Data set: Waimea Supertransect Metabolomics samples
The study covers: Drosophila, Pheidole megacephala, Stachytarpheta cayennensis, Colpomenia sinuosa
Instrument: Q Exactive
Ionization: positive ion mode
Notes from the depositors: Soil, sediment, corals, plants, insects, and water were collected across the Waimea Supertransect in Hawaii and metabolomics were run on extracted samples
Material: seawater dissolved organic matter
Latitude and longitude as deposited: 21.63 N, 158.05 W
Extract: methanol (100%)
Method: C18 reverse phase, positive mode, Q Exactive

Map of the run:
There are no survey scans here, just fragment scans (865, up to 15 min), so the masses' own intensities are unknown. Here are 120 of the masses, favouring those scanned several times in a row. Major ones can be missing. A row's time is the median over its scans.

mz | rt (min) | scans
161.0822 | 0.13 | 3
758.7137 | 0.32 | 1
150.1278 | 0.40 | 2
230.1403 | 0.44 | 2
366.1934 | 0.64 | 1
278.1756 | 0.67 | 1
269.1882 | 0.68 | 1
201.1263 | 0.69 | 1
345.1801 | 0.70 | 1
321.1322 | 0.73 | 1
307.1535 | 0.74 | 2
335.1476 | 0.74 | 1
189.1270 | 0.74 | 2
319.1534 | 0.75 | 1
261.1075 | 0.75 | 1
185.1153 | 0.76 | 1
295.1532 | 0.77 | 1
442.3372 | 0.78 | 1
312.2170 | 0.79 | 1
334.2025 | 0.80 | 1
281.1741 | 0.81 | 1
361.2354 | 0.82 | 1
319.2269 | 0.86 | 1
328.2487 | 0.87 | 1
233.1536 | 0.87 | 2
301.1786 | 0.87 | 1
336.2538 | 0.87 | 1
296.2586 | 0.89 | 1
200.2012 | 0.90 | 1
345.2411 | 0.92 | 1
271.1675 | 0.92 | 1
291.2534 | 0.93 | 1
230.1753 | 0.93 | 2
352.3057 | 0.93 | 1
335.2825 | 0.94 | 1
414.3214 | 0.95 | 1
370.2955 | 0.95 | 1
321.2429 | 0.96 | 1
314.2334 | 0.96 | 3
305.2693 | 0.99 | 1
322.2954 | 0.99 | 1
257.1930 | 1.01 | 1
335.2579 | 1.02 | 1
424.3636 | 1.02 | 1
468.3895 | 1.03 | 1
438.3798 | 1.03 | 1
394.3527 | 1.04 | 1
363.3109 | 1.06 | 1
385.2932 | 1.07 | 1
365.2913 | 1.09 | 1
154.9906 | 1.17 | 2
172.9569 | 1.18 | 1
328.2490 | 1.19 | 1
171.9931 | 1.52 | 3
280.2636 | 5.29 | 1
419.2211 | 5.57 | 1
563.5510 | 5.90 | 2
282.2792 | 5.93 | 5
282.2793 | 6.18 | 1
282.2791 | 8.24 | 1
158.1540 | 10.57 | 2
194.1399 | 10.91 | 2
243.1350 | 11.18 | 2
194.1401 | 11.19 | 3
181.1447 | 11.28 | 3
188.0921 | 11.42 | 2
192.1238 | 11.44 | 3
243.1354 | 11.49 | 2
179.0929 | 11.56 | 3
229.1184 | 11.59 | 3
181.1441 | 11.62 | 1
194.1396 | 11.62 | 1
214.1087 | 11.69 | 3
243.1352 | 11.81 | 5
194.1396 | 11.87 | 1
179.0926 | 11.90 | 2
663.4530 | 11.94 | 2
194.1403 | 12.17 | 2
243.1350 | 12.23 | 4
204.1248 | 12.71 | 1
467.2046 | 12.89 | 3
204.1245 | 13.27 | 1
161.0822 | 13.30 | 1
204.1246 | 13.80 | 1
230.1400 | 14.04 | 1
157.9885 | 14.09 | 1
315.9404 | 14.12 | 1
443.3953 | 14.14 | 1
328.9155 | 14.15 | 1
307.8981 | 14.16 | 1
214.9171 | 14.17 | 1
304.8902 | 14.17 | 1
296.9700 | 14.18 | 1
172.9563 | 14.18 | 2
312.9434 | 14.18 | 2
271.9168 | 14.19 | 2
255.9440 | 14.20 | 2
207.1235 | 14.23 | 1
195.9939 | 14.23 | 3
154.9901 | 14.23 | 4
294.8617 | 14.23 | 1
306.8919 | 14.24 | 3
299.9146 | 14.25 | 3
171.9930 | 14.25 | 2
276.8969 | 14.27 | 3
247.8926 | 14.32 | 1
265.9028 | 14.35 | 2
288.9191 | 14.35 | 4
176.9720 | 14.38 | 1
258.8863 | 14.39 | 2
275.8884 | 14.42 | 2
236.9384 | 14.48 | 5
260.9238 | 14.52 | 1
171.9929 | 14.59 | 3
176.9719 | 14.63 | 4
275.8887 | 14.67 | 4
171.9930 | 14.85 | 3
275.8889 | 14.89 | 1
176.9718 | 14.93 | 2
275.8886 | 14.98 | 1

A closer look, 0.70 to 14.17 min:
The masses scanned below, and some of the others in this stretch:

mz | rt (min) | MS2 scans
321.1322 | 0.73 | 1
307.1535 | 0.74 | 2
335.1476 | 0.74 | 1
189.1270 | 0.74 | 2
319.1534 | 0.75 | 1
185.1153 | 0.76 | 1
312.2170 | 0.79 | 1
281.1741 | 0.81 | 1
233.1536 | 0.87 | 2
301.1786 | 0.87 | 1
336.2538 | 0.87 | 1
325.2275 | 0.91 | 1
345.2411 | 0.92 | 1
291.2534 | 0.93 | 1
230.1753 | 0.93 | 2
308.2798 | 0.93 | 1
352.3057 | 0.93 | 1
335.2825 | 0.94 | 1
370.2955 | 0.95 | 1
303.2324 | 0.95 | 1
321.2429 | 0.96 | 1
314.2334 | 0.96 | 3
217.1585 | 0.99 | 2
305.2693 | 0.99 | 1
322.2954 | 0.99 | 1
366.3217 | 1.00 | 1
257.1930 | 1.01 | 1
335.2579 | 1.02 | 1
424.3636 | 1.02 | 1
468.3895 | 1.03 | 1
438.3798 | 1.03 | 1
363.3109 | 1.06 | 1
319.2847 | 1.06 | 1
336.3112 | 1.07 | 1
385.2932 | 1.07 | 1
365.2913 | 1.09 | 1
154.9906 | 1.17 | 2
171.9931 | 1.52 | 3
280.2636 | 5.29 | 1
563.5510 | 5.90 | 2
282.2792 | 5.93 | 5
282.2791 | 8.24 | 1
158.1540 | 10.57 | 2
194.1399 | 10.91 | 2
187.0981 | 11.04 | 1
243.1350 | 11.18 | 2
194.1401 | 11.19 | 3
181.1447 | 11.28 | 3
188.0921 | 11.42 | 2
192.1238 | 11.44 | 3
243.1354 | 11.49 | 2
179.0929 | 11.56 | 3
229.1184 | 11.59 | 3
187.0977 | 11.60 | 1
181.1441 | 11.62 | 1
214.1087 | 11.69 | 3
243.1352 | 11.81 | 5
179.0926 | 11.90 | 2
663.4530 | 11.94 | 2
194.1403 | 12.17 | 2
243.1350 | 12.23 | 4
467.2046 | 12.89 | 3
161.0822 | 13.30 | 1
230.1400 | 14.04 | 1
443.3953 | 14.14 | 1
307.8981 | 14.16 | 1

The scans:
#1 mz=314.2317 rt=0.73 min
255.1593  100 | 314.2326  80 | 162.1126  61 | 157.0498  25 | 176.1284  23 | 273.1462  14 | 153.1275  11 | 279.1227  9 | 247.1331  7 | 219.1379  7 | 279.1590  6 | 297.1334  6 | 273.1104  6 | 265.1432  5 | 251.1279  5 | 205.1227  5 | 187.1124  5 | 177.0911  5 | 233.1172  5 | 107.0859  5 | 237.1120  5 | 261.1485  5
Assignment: Ion formula probably C17H32NO4+. Estimated probability 0.74.
Peak assignments:
  107.0859 C8H11+
  153.1275 C10H17O+
  157.0498 C7H9O4+
  162.1126 C7H16NO3+
  176.1284 C8H18NO3+
  219.1379 C14H19O2+
  255.1593 C14H23O4+ (C3H9N lost)
  314.2326 C17H32NO4+ (precursor)

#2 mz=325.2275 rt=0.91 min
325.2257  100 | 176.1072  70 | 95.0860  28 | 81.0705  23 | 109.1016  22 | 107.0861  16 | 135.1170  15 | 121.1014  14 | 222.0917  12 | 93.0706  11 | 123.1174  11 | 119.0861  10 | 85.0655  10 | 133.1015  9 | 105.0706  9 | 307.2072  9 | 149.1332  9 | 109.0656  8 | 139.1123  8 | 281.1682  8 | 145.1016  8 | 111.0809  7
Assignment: Candidate ion formulas, none certain: C21H29N2O+ 0.47. Low-mass fragments fit 149.1332 C11H17+, 145.1016 C11H13+, 135.1170 C10H15+, 133.1015 C10H13+, 123.1174 C9H15+, 121.1014 C9H13+, 119.0861 C9H11+, 109.1016 C8H13+, 107.0861 C8H11+, 105.0706 C8H9+, 95.0860 C7H11+, 93.0706 C7H9+, 81.0705 C6H9+.

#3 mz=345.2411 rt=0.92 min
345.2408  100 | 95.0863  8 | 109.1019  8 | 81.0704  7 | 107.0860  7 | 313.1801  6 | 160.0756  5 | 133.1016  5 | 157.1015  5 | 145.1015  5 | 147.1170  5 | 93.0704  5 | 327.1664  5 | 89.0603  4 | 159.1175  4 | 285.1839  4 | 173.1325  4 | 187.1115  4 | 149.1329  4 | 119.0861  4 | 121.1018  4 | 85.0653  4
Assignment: Ion formula probably C20H34NaO3+. Another ion of the same compound would help confirm this. Estimated probability 0.73.
Peak assignments:
  81.0704 C6H9+
  85.0653 C5H9O+
  93.0704 C7H9+
  95.0863 C7H11+
  107.0860 C8H11+
  109.1019 C8H13+
  119.0861 C9H11+
  121.1018 C9H13+
  133.1016 C10H13+
  145.1015 C11H13+
  147.1170 C11H15+
  149.1329 C11H17+
  157.1015 C12H13+
  159.1175 C12H15+
  173.1325 C13H17+
  285.1839 C17H26NaO2+ (C3H8O lost)
  345.2408 C20H34NaO3+ (precursor)

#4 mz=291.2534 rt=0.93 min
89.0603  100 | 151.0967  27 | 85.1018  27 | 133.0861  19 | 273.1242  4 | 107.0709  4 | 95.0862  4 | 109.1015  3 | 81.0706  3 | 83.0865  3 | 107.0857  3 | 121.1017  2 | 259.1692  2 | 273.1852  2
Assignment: C16H35O4+; most likely C16H34O4 as [M+H]+. No structure assigned. Estimated probability 0.96.
Peak assignments:
  85.1018 C6H13+
  107.0709 C4H11O3+
  151.0967 C6H15O4+

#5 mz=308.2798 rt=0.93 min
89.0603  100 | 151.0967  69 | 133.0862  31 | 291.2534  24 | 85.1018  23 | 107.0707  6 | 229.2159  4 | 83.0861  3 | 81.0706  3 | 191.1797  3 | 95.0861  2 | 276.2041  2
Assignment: Comes out with scan 4, and together they fit one molecule, C16H34O4, as [M+H]+ there and [M+NH4]+ here. [M+NH4]+ of C16H34O4; a weak lead is 2-[2-(2-decoxyethoxy)ethoxy]ethanol, CCCCCCCCCCOCCOCCOCCO or something close to it. Estimated probability 0.56.
Peak assignments:
  85.1018 C6H13+
  107.0707 C4H11O3+
  151.0967 C6H15O4+
  291.2534 C16H35O4+ (NH3 lost)

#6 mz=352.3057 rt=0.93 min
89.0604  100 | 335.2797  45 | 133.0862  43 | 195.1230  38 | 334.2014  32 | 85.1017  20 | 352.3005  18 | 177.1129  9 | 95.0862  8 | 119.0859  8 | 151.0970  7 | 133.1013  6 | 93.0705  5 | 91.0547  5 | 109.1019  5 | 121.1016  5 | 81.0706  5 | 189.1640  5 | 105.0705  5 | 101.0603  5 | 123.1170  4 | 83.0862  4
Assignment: C18H42NO5+; most likely C18H38O5 as [M+NH4]+. No structure assigned. Estimated probability 0.94. Likely class: Organooxygen compounds.
Structure candidates for C18H38O5 [M+NH4]+, most likely first:
  0.37 2-[2-[2-(2-decoxyethoxy)ethoxy]ethoxy]ethanol, CCCCCCCCCCOCCOCCOCCOCCO
  0.05 2-[2-[2-[2-(8-methylnonoxy)ethoxy]ethoxy]ethoxy]ethanol, CC(C)CCCCCCCOCCOCCOCCOCCO
  0.58 none of these
Peak assignments:
  81.0706 C6H9+
  83.0862 C6H11+
  85.1017 C6H13+
  91.0547 C7H7+
  93.0705 C7H9+
  95.0862 C7H11+
  101.0603 C5H9O2+
  105.0705 C8H9+
  109.1019 C8H13+
  119.0859 C9H11+
  121.1016 C9H13+
  123.1170 C9H15+
  133.1013 C10H13+
  151.0970 C6H15O4+
  189.1640 C14H21+
  195.1230 C8H19O5+
  335.2797 C18H39O5+ (NH3 lost)

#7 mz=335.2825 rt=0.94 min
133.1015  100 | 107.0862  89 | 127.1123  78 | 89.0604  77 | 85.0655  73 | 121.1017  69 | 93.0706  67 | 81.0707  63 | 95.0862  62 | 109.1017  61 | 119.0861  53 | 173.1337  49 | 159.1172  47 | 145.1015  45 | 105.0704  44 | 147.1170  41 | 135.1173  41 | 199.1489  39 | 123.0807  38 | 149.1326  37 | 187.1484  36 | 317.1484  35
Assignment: Low-mass fragments fit 135.1173 C10H15+, 133.1015 C10H13+, 121.1017 C9H13+, 119.0861 C9H11+, 109.1017 C8H13+, 107.0862 C8H11+, 105.0704 C8H9+, 95.0862 C7H11+, 93.0706 C7H9+, 89.0604 C4H9O2+, 81.0707 C6H9+. Often a marker: 89.0604 (polyethylene glycol unit); isomers are possible.

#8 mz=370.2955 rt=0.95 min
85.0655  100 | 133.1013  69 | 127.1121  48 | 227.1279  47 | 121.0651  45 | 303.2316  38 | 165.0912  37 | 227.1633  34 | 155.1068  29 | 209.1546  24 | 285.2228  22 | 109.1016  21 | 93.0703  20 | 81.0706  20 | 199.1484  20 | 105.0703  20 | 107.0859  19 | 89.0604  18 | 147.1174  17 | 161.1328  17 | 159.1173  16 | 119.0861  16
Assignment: Ion formula probably C21H40NO4+. Estimated probability 0.83.
Peak assignments:
  81.0706 C6H9+
  85.0655 C5H9O+
  93.0703 C7H9+
  105.0703 C8H9+
  107.0859 C8H11+
  109.1016 C8H13+
  119.0861 C9H11+
  121.0651 C8H9O+
  127.1121 C8H15O+
  133.1013 C10H13+
  147.1174 C11H15+
  155.1068 C9H15O2+
  159.1173 C12H15+
  161.1328 C12H17+
  165.0912 C10H13O2+
  199.1484 C15H19+
  209.1546 C13H21O2+
  227.1279 C12H19O4+
  285.2228 C20H29O+
  303.2316 C20H31O2+

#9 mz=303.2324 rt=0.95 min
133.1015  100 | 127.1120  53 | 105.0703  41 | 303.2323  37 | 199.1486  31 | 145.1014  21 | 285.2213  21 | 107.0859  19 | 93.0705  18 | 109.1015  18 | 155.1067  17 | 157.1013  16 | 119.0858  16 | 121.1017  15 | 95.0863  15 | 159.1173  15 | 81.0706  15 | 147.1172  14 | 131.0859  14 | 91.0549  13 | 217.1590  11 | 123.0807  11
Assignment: Composition C20H31O2+; not identified further. Estimated probability 1.00.
Peak assignments:
  81.0706 C6H9+
  91.0549 C7H7+
  93.0705 C7H9+
  95.0863 C7H11+
  105.0703 C8H9+
  107.0859 C8H11+
  109.1015 C8H13+
  119.0858 C9H11+
  121.1017 C9H13+
  123.0807 C8H11O+
  127.1120 C8H15O+
  131.0859 C10H11+
  133.1015 C10H13+
  145.1014 C11H13+
  147.1172 C11H15+
  155.1067 C9H15O2+
  157.1013 C12H13+
  159.1173 C12H15+
  199.1486 C15H19+
  217.1590 C15H21O+ (C5H10O lost)
  285.2213 C20H29O+ (H2O lost)
  303.2323 C20H31O2+ (precursor)

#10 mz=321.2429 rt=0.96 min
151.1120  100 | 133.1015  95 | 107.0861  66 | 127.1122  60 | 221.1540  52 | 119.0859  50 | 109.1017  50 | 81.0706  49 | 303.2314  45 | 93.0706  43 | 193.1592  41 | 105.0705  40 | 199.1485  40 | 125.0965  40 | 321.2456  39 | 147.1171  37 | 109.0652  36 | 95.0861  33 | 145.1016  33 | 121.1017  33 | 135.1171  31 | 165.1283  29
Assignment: C20H33O3+; most likely C20H32O3 as [M+H]+. No structure assigned. Estimated probability 0.75.
Peak assignments:
  81.0706 C6H9+
  93.0706 C7H9+
  95.0861 C7H11+
  105.0705 C8H9+
  107.0861 C8H11+
  109.0652 C7H9O+
  109.1017 C8H13+
  119.0859 C9H11+
  121.1017 C9H13+
  125.0965 C8H13O+
  127.1122 C8H15O+
  133.1015 C10H13+
  135.1171 C10H15+
  145.1016 C11H13+
  147.1171 C11H15+
  151.1120 C10H15O+
  165.1283 C11H17O+
  193.1592 C13H21O+
  221.1540 C14H21O2+
  303.2314 C20H31O2+ (H2O lost)
  321.2456 C20H33O3+ (precursor)

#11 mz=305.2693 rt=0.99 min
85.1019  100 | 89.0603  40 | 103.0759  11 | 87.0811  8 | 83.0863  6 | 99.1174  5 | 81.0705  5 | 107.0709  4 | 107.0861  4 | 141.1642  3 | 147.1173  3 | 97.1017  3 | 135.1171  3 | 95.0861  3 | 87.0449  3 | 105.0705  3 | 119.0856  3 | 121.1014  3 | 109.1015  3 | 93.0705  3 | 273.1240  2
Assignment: C17H37O4+; most likely C17H36O4 as [M+H]+. No structure assigned. Estimated probability 0.97. Likely class: Organooxygen compounds.
Peak assignments:
  81.0705 C6H9+
  83.0863 C6H11+
  85.1019 C6H13+
  87.0811 C5H11O+
  99.1174 C7H15+
  103.0759 C5H11O2+
  107.0709 C4H11O3+

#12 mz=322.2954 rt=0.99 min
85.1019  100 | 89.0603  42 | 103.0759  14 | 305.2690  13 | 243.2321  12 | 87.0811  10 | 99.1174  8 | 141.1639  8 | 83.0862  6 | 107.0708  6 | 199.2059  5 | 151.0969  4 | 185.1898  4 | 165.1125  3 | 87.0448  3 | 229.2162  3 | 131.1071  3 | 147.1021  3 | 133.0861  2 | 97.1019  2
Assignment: Appears at about the same time as scan 11, and together they fit one molecule, C17H36O4, as [M+H]+ there and [M+NH4]+ here. The ion is then C17H40NO4+.
Structure candidates for C17H36O4 [M+NH4]+, most likely first:
  0.21 2-[2-(2-undecoxyethoxy)ethoxy]ethanol, CCCCCCCCCCCOCCOCCOCCO
  0.79 none of these
Peak assignments:
  83.0862 C6H11+
  85.1019 C6H13+
  87.0811 C5H11O+
  99.1174 C7H15+
  103.0759 C5H11O2+
  107.0708 C4H11O3+
  141.1639 C10H21+
  151.0969 C6H15O4+
  243.2321 C15H31O2+
  305.2690 C17H37O4+ (NH3 lost)

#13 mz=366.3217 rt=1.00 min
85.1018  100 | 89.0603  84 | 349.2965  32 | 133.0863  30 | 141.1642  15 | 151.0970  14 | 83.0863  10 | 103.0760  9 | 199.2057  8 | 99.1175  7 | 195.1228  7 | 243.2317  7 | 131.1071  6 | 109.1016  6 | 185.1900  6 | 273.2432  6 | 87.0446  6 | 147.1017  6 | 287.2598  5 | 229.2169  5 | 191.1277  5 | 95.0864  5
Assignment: C19H44NO5+; most likely C19H40O5 as [M+NH4]+. No structure assigned. Estimated probability 0.98. Likely class: Organooxygen compounds.
Peak assignments:
  83.0863 C6H11+
  85.1018 C6H13+
  87.0446 C4H7O2+
  95.0864 C7H11+
  99.1175 C7H15+
  103.0760 C5H11O2+
  109.1016 C8H13+
  131.1071 C7H15O2+
  141.1642 C10H21+
  147.1017 C7H15O3+
  151.0970 C6H15O4+
  185.1900 C12H25O+
  191.1277 C9H19O4+
  195.1228 C8H19O5+
  199.2057 C13H27O+
  273.2432 C16H33O3+
  287.2598 C17H35O3+
  349.2965 C19H41O5+ (NH3 lost)

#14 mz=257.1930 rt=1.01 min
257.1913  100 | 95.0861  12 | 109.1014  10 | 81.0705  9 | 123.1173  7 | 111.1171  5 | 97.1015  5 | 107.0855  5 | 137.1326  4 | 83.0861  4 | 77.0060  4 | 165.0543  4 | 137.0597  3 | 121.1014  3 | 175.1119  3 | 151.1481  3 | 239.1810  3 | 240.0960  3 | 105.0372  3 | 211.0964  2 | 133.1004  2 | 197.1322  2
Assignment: Low-mass fragments fit 137.1326 C10H17+, 123.1173 C9H15+, 111.1171 C8H15+, 109.1014 C8H13+, 97.1015 C7H13+, 95.0861 C7H11+, 83.0861 C6H11+, 81.0705 C6H9+.

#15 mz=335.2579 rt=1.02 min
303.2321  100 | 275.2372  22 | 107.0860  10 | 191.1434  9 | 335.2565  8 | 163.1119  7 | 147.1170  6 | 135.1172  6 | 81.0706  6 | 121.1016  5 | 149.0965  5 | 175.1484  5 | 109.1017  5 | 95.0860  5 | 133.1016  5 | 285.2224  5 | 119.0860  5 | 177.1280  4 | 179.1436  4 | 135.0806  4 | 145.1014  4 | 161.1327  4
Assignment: Composition C21H35O3+; not identified further. Estimated probability 1.00.
Peak assignments:
  81.0706 C6H9+
  95.0860 C7H11+
  107.0860 C8H11+
  109.1017 C8H13+
  119.0860 C9H11+
  121.1016 C9H13+
  133.1016 C10H13+
  135.0806 C9H11O+
  135.1172 C10H15+
  147.1170 C11H15+
  149.0965 C10H13O+
  163.1119 C11H15O+
  175.1484 C13H19+
  177.1280 C12H17O+
  179.1436 C12H19O+
  191.1434 C13H19O+
  275.2372 C19H31O+ (C2H4O2 lost)
  285.2224 C20H29O+
  303.2321 C20H31O2+ (CH4O lost)
  335.2565 C21H35O3+ (precursor)

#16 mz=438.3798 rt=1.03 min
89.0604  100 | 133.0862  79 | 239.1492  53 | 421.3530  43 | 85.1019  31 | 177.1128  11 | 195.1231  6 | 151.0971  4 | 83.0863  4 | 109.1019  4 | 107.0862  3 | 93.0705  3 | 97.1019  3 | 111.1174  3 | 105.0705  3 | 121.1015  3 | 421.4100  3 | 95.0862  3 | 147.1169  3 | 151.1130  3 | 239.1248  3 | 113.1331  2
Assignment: C23H52NO6+; most likely C23H48O6 as [M+NH4]+. No structure assigned. Estimated probability 0.97. Likely class: Organooxygen compounds.
Peak assignments:
  85.1019 C6H13+
  151.0971 C6H15O4+
  195.1231 C8H19O5+
  239.1492 C10H23O6+
  421.3530 C23H49O6+ (NH3 lost)

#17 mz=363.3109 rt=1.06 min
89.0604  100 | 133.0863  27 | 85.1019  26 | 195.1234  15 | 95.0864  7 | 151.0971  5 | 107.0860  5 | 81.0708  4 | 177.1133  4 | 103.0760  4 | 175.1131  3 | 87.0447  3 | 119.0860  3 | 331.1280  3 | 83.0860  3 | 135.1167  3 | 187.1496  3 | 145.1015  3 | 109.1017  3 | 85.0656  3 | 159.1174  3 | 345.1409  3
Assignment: [M+H]+ of C20H42O5; a weak lead is 3,6,9,12-Tetraoxatetracosan-1-ol, CCCCCCCCCCCCOCCOCCOCCOCCO or something close to it. Estimated probability 0.57. Likely class: Organooxygen compounds.
Structure candidates for C20H42O5 [M+H]+, most likely first:
  0.30 3,6,9,12-Tetraoxatetracosan-1-ol, CCCCCCCCCCCCOCCOCCOCCOCCO
  0.03 2-[2-[2-[2-(3-methylundecoxy)ethoxy]ethoxy]ethoxy]ethanol, CCCCCCCCC(C)CCOCCOCCOCCOCCO
  0.67 none of these
Peak assignments:
  81.0708 C6H9+
  85.1019 C6H13+
  95.0864 C7H11+
  107.0860 C8H11+
  151.0971 C6H15O4+
  195.1234 C8H19O5+

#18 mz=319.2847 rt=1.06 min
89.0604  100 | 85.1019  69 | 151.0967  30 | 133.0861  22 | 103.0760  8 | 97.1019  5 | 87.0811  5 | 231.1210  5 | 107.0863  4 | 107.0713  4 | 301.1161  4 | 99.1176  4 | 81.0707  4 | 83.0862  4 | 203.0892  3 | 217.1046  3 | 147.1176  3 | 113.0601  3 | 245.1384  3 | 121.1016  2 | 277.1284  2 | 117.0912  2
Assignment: Composition C18H39O4+; not identified further. Estimated probability 1.00. Likely class: Organooxygen compounds.
Peak assignments:
  85.1019 C6H13+
  87.0811 C5H11O+
  97.1019 C7H13+
  99.1176 C7H15+
  103.0760 C5H11O2+
  107.0713 C4H11O3+
  107.0863 C8H11+
  151.0967 C6H15O4+

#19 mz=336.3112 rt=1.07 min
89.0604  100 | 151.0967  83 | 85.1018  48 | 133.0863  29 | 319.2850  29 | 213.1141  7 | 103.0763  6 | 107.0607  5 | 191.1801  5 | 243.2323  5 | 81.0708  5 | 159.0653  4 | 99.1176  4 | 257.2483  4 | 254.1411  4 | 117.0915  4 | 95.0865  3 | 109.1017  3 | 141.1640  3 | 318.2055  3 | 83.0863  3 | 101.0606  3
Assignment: Likely Triethylene Glycol Monododecyl Ether, CCCCCCCCCCCCOCCOCCOCCO or a close isomer (C18H38O4, [M+NH4]+). Estimated probability 0.71. Likely class: Organooxygen compounds.
Peak assignments:
  81.0708 C6H9+
  85.1018 C6H13+
  99.1176 C7H15+
  103.0763 C5H11O2+
  151.0967 C6H15O4+
  243.2323 C15H31O2+
  257.2483 C16H33O2+
  319.2850 C18H39O4+ (NH3 lost)

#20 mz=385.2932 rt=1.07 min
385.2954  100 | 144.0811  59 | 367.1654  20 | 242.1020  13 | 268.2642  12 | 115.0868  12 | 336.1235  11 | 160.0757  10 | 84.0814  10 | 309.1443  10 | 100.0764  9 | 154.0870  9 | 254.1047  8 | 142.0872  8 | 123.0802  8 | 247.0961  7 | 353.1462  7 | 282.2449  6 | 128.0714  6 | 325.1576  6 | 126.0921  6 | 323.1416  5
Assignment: Comes out with scan 17, and together they fit one molecule, C20H42O5, as [M+H]+ there and [M+Na]+ here. From this scan alone: Low-mass fragments fit 144.0811 C10H10N+, 115.0868 C5H11N2O+, 84.0814 C5H10N+. Often a marker: 84.0814 (lysine or pipecolate immonium); isomers are possible.

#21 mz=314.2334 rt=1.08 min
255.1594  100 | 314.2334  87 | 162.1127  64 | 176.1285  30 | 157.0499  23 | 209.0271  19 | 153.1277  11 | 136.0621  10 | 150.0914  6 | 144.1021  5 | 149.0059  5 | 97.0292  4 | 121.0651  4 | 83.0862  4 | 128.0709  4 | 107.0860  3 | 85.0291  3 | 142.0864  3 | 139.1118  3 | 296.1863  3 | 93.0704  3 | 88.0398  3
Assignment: Composition C17H32NO4+; not identified further. Estimated probability 1.00.
Peak assignments:
  83.0862 C6H11+
  97.0292 C5H5O2+
  121.0651 C8H9O+
  136.0621 C4H10NO4+
  144.1021 C7H14NO2+
  150.0914 C9H12NO+
  153.1277 C10H17O+
  157.0499 C7H9O4+
  162.1127 C7H16NO3+
  176.1285 C8H18NO3+
  255.1594 C14H23O4+ (C3H9N lost)
  314.2334 C17H32NO4+ (precursor)

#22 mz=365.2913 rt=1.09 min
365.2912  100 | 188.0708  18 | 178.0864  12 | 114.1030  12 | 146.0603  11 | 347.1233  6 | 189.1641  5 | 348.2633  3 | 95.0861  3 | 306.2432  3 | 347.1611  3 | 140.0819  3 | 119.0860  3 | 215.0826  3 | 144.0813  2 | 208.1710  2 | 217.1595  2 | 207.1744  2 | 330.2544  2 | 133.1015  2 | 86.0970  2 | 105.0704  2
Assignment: Precursor loses H2O + NH3 to 330.2544. Low-mass fragments fit 144.0813 C10H10N+, 140.0819 C6H10N3O+, 133.1015 C10H13+, 119.0860 C9H11+, 105.0704 C8H9+, 95.0861 C7H11+, 86.0970 C5H12N+.

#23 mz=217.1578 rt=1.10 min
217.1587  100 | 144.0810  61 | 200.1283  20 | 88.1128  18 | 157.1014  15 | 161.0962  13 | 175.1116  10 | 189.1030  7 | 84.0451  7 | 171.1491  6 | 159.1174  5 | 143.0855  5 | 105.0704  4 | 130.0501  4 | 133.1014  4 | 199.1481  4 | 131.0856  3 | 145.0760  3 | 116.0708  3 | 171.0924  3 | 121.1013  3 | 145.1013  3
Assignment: Ion formula probably C15H21O+.

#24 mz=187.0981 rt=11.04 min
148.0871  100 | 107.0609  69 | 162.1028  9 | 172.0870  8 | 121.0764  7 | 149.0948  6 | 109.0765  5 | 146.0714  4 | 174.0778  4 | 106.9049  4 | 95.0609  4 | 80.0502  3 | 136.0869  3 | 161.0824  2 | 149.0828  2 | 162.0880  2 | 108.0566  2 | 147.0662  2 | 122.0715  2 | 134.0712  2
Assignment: Ion formula probably C10H11N4+. Estimated probability 0.67.
Peak assignments:
  107.0609 C6H7N2+ (C4H4N2 lost)
  109.0765 C6H9N2+ (C4H2N2 lost)
  121.0764 C7H9N2+ (C3H2N2 lost)
  146.0714 C8H8N3+ (C2H3N lost)
  148.0871 C8H10N3+ (C2HN lost)

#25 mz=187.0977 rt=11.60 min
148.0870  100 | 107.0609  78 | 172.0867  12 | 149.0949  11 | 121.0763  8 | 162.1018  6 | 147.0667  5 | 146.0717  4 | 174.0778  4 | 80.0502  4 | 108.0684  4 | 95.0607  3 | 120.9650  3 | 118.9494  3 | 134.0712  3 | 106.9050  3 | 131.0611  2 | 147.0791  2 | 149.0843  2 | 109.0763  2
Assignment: Ion formula probably C10H11N4+. Estimated probability 0.67.
Peak assignments:
  107.0609 C6H7N2+ (C4H4N2 lost)
  121.0763 C7H9N2+ (C3H2N2 lost)
  146.0717 C8H8N3+ (C2H3N lost)
  147.0667 C7H7N4+ (C3H4 lost)
  148.0870 C8H10N3+ (C2HN lost)

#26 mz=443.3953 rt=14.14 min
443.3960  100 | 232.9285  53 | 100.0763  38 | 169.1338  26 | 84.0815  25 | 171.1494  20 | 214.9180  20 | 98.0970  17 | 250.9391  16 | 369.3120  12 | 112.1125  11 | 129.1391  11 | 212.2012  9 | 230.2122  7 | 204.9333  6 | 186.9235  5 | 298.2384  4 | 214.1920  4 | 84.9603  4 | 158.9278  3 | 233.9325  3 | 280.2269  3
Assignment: Low-mass fragments fit 129.1391 C7H17N2+, 112.1125 C7H14N+, 98.0970 C6H12N+, 84.0815 C5H10N+. Often a marker: 84.0815 (lysine or pipecolate immonium); isomers are possible.

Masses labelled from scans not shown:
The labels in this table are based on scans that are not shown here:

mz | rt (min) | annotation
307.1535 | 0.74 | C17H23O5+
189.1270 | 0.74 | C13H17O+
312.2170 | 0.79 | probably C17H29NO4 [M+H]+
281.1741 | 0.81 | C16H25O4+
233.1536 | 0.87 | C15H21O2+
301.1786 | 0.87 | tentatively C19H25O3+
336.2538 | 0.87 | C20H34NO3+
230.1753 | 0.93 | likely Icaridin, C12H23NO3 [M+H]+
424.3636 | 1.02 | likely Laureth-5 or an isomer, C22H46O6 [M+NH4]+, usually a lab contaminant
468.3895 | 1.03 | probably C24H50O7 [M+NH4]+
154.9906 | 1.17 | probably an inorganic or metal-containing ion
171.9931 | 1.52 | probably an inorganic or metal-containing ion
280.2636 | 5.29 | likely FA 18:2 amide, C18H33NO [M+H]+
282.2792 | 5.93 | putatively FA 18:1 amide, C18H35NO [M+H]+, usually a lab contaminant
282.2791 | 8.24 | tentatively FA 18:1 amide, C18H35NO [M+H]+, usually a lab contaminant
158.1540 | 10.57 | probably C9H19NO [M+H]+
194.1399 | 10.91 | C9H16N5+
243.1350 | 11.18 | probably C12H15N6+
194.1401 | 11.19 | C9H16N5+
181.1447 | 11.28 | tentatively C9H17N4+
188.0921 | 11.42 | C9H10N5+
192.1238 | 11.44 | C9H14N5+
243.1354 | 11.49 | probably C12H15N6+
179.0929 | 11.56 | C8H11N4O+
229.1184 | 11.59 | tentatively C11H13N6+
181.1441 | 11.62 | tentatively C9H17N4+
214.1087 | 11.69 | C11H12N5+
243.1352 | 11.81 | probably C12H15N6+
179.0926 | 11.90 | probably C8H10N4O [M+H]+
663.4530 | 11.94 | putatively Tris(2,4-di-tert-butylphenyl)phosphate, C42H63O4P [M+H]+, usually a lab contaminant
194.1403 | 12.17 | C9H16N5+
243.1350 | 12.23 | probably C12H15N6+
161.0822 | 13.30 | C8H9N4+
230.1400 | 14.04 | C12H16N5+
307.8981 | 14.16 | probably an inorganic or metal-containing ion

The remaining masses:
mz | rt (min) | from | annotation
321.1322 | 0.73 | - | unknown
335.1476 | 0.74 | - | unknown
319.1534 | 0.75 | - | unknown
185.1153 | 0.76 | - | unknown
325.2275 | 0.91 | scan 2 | unknown
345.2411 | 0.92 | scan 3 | tentatively C20H34NaO3+
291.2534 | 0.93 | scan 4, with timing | probably [M+H]+ of the molecule that gives 308.2798 (tentatively 2-[2-(2-decoxyethoxy)ethoxy]ethanol or an isomer), usually a lab contaminant
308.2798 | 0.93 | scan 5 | tentatively 2-[2-(2-decoxyethoxy)ethoxy]ethanol or an isomer, C16H34O4 [M+NH4]+, usually a lab contaminant
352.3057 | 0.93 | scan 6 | probably C18H38O5 [M+NH4]+
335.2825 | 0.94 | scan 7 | unknown
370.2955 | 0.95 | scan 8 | tentatively C21H40NO4+
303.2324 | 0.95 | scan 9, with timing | probably [M+H-H2O]+ of the molecule that gives 321.2429 (C20H32O3)
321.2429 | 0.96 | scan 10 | probably C20H32O3 [M+H]+
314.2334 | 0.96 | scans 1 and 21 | tentatively C17H32NO4+
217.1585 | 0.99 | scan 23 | tentatively C15H21O+
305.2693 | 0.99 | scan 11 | probably C17H36O4 [M+H]+
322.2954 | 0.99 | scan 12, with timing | probably [M+NH4]+ of the molecule that gives 305.2693 (C17H36O4)
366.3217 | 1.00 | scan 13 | probably C19H40O5 [M+NH4]+
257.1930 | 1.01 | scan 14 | unknown
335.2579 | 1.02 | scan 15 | C21H35O3+
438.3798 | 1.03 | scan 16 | probably C23H48O6 [M+NH4]+
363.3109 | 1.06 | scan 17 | tentatively 3,6,9,12-Tetraoxatetracosan-1-ol or an isomer, C20H42O5 [M+H]+, usually a lab contaminant
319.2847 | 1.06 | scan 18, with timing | probably [M+H]+ of the molecule that gives 336.3112 (likely Triethylene Glycol Monododecyl Ether or an isomer), usually a lab contaminant
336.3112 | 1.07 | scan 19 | likely Triethylene Glycol Monododecyl Ether or an isomer, C18H38O4 [M+NH4]+, usually a lab contaminant
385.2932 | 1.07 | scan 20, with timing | probably [M+Na]+ of the molecule that gives 363.3109 (tentatively 3,6,9,12-Tetraoxatetracosan-1-ol or an isomer), usually a lab contaminant
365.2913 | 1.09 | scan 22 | unknown
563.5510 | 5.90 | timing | probably [2M+H]+ of the molecule that gives 282.2792 (putatively FA 18:1 amide), usually a lab contaminant
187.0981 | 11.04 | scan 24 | tentatively C10H11N4+
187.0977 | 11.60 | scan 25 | tentatively C10H11N4+
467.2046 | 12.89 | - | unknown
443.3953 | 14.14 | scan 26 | unknown

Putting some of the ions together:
- At 0.93 min, 2 masses probably come from one molecule, tentatively 2-[2-(2-decoxyethoxy)ethoxy]ethanol or an isomer (C16H34O4), usually a lab contaminant: 308.2798 [M+NH4]+ and 291.2534 [M+H]+.
- At 0.96 min, 2 masses probably come from one molecule, C20H32O3: 321.2429 [M+H]+ and 303.2324 [M+H-H2O]+.
- At 0.99 min, 2 masses probably come from one molecule, C17H36O4: 305.2693 [M+H]+ and 322.2954 [M+NH4]+.
- At 1.06 min, 2 masses probably come from one molecule, tentatively 3,6,9,12-Tetraoxatetracosan-1-ol or an isomer (C20H42O5), usually a lab contaminant: 363.3109 [M+H]+ and 385.2932 [M+Na]+.
- At 1.07 min, 2 masses probably come from one molecule, likely Triethylene Glycol Monododecyl Ether or an isomer (C18H38O4), usually a lab contaminant: 336.3112 [M+NH4]+ and 319.2847 [M+H]+.
- At 5.93 min, 2 masses probably come from one molecule, putatively FA 18:1 amide (C18H35NO), usually a lab contaminant: 282.2792 [M+H]+ and 563.5510 [2M+H]+.